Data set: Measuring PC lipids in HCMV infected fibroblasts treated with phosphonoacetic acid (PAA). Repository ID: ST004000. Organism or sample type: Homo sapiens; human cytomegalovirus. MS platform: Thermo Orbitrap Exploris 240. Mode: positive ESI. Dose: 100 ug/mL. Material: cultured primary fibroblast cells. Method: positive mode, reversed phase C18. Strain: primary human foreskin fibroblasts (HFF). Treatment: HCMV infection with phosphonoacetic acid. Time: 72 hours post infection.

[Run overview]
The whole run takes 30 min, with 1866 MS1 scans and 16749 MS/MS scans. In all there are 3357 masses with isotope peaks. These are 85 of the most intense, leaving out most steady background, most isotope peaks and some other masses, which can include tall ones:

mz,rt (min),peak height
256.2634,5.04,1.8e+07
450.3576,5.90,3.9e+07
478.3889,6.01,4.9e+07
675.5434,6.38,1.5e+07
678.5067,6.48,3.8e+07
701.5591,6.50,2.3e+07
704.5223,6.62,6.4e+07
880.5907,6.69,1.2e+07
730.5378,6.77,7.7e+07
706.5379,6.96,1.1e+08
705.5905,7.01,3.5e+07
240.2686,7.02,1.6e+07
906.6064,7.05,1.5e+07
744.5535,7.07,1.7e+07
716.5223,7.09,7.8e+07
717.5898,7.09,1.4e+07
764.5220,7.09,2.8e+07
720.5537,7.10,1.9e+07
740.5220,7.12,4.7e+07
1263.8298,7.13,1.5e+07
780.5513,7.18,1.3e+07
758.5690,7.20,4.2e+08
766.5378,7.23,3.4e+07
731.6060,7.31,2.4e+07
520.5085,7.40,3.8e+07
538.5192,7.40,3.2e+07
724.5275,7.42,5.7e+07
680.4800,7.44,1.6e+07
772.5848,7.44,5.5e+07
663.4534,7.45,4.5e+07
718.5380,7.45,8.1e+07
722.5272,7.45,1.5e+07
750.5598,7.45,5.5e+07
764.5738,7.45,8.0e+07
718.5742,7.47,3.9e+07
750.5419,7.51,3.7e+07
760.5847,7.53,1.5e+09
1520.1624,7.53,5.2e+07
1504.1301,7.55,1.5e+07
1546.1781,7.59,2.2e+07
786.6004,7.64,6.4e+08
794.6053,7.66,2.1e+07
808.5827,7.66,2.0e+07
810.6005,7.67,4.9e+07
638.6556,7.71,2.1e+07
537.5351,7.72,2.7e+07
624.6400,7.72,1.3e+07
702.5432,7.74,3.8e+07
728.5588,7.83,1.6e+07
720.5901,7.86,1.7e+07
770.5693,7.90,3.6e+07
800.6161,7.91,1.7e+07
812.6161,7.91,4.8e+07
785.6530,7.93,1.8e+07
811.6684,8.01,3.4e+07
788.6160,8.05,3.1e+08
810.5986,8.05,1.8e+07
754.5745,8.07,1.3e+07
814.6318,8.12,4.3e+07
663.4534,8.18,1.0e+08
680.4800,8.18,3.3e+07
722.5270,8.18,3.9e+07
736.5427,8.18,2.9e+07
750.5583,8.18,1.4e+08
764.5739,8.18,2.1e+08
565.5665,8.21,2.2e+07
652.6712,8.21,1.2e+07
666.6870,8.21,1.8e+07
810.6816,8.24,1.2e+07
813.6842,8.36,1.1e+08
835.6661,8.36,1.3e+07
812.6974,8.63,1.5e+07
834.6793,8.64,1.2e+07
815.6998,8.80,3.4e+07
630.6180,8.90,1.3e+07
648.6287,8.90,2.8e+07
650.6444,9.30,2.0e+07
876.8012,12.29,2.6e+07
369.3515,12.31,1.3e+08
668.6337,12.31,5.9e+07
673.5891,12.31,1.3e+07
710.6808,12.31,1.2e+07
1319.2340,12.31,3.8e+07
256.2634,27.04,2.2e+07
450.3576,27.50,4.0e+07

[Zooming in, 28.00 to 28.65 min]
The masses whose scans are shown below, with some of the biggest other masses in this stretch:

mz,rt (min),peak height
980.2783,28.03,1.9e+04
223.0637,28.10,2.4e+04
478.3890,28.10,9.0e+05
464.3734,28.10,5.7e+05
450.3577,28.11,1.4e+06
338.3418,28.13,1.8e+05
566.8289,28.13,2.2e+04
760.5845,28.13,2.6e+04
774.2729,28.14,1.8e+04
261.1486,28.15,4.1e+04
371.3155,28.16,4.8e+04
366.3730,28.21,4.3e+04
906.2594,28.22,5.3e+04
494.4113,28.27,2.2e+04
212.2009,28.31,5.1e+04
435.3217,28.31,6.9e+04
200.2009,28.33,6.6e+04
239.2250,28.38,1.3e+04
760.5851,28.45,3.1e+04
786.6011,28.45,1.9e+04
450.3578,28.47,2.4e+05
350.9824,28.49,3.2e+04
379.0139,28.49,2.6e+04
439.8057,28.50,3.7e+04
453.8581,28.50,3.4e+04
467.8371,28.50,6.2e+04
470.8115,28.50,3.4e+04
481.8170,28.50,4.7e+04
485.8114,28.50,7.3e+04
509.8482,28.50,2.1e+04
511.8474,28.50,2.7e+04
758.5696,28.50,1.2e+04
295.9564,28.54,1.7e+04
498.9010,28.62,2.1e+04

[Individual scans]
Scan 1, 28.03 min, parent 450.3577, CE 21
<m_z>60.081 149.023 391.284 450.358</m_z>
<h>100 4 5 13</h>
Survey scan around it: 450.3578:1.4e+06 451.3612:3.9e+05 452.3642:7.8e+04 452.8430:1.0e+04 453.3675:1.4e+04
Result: Ion formula C27H48NO4+; adduct and structure open.
Fragment ions:
60.081 C3H10N+
149.023 C8H5O3+
391.284 C24H39O4+ (C3H9N lost)
450.358 C27H48NO4+ (precursor)

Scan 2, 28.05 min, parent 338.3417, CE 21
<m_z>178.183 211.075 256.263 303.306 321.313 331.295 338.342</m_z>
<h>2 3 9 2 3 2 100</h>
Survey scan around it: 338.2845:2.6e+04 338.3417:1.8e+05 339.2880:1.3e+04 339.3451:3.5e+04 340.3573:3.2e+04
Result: Best ion formula, uncertain: C22H44NO+.

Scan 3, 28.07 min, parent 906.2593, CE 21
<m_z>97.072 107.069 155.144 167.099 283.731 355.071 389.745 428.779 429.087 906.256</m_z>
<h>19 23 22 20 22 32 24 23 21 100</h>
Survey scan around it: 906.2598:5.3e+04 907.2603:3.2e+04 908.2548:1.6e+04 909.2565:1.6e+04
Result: Reads as siloxane background ion. This scan alone may not settle the call.

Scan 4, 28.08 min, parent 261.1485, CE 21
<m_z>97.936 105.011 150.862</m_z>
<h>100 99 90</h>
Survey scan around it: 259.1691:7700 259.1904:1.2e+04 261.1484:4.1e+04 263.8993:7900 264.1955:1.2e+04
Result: Ion formula C16H21O3+; adduct and structure open. This ion alone may not settle the call.

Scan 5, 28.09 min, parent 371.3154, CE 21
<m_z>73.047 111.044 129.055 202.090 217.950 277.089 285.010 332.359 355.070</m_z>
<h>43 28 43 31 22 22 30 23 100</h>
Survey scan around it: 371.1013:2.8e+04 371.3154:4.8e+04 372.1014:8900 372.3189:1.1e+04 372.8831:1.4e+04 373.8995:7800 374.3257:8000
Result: Reads as siloxane background ion.

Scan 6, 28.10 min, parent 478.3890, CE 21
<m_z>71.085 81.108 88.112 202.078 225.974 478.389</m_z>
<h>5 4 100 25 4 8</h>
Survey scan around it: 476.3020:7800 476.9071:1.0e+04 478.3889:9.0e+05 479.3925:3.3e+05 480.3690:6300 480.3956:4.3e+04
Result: Best ion formula, uncertain: C29H52NO4+. This scan alone may not settle the call.
Fragment ions:
71.085 C5H11+
88.112 C5H14N+
478.389 C29H52NO4+ (precursor)

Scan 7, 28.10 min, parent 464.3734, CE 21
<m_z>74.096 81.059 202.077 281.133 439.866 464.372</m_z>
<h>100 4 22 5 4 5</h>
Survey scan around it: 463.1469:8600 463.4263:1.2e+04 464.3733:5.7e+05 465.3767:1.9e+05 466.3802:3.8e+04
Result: Best ion formula, uncertain: C28H50NO4+. This scan alone may not settle the call.
Fragment ions:
74.096 C4H12N+
464.372 C28H50NO4+ (precursor)

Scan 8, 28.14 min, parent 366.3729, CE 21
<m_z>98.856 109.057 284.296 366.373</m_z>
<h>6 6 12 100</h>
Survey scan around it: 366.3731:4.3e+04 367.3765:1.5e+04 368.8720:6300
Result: Best ion formula, uncertain: C24H48NO+.

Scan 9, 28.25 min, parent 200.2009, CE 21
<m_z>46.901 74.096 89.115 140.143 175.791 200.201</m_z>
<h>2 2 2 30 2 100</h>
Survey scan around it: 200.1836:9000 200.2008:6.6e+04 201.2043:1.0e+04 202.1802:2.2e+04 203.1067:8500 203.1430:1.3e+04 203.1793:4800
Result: Ion formula C12H26NO+; adduct and structure open.
Fragment ions:
74.096 C4H12N+
140.143 C9H18N+ (C3H8O lost)
200.201 C12H26NO+ (precursor)

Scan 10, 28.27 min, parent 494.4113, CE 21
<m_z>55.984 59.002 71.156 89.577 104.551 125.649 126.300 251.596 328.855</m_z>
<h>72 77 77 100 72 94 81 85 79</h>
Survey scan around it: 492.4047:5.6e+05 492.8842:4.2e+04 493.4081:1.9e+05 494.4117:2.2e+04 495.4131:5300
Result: Best ion formula, uncertain: C30H54NO4+. The selected precursor is its M+2 isotope peak.

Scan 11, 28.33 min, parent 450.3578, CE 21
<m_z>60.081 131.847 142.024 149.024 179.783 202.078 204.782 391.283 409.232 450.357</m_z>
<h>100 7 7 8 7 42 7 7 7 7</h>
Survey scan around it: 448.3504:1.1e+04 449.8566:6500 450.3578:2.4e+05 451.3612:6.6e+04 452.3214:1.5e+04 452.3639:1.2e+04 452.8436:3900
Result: Ion formula C27H48NO4+; adduct and structure open.
Fragment ions:
60.081 C3H10N+
149.024 C8H5O3+
391.283 C24H39O4+ (C3H9N lost)
450.357 C27H48NO4+ (precursor)

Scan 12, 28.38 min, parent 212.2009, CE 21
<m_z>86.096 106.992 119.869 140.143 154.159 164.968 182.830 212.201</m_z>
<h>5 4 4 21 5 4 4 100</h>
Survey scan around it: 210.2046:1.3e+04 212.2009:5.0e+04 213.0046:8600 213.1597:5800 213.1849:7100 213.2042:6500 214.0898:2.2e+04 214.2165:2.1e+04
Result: Ion formula C13H26NO+; adduct and structure open.
Fragment ions:
86.096 C5H12N+
140.143 C9H18N+ (C4H8O lost)
154.159 C10H20N+ (C3H6O lost)
212.201 C13H26NO+ (precursor)

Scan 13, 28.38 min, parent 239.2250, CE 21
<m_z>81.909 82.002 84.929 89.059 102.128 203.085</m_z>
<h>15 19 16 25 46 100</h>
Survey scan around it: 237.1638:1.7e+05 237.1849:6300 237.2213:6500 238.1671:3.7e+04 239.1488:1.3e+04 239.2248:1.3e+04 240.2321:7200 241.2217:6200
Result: Unassigned. The spectrum may be mixed.

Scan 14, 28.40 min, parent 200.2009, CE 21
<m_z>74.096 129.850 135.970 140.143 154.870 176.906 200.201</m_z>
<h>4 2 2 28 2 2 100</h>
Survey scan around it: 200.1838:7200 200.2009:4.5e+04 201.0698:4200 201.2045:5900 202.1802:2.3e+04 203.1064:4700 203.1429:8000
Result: Ion formula C12H26NO+; adduct and structure open.
Fragment ions:
74.096 C4H12N+
140.143 C9H18N+ (C3H8O lost)
200.201 C12H26NO+ (precursor)

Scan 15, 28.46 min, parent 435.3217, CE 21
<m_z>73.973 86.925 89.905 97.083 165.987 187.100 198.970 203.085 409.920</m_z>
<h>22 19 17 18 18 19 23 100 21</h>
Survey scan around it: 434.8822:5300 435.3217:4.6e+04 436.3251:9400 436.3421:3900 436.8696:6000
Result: Ranked ion formulas (unconfirmed): C25H43N2O4+, score 0.15.

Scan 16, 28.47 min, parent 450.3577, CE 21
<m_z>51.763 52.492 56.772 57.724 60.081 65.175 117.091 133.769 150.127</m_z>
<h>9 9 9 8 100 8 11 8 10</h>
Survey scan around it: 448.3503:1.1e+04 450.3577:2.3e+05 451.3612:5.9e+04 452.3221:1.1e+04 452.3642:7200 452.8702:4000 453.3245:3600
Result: Best ion formula, uncertain: C27H48NO4+.
Fragment ions:
60.081 C3H10N+
117.091 C6H13O2+
150.127 C10H16N+

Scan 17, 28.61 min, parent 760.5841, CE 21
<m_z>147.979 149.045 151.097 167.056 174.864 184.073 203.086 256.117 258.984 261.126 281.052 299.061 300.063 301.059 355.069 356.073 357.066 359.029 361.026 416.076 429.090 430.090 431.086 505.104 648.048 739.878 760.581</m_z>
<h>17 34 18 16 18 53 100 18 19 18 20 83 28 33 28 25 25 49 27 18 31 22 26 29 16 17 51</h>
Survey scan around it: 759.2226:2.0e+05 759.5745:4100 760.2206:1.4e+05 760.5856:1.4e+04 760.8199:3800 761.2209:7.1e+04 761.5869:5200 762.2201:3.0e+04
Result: No annotation. The spectrum may be mixed.

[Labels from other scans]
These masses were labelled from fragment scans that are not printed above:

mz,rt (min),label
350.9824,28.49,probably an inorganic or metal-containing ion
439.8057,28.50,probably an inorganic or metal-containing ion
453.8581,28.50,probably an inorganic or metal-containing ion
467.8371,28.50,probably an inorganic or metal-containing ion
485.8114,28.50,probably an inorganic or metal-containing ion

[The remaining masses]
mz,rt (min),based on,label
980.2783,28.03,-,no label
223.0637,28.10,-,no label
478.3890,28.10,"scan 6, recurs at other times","tentatively C29H52NO4+ (perhaps background, or a peak's tail)"
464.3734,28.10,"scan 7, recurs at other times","tentatively C28H50NO4+ (perhaps background, or a peak's tail)"
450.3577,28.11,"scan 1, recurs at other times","C27H48NO4+ (perhaps background, or a peak's tail)"
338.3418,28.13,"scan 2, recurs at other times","tentatively C22H44NO+ (perhaps background, or a peak's tail)"
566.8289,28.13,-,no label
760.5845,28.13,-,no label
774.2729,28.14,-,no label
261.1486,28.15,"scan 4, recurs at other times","probably C16H21O3+ (perhaps background, or a peak's tail)"
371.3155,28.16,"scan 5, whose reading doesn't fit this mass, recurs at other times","no label (perhaps background, or a peak's tail)"
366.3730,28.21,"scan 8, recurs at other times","tentatively C24H48NO+ (perhaps background, or a peak's tail)"
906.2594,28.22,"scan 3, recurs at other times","probably a siloxane background ion (perhaps background, or a peak's tail)"
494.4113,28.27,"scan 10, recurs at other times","perhaps an isotope peak of C30H54NO4+ (perhaps background, or a peak's tail)"
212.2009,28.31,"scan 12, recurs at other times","C13H26NO+ (perhaps background, or a peak's tail)"
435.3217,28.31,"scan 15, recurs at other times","no label (perhaps background, or a peak's tail)"
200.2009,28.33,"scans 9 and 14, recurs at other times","C12H26NO+ (perhaps background, or a peak's tail)"
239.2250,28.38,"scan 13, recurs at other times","no label (perhaps background, or a peak's tail)"
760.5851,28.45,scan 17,no label
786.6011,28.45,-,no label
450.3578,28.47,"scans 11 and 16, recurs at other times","C27H48NO4+ (perhaps background, or a peak's tail)"
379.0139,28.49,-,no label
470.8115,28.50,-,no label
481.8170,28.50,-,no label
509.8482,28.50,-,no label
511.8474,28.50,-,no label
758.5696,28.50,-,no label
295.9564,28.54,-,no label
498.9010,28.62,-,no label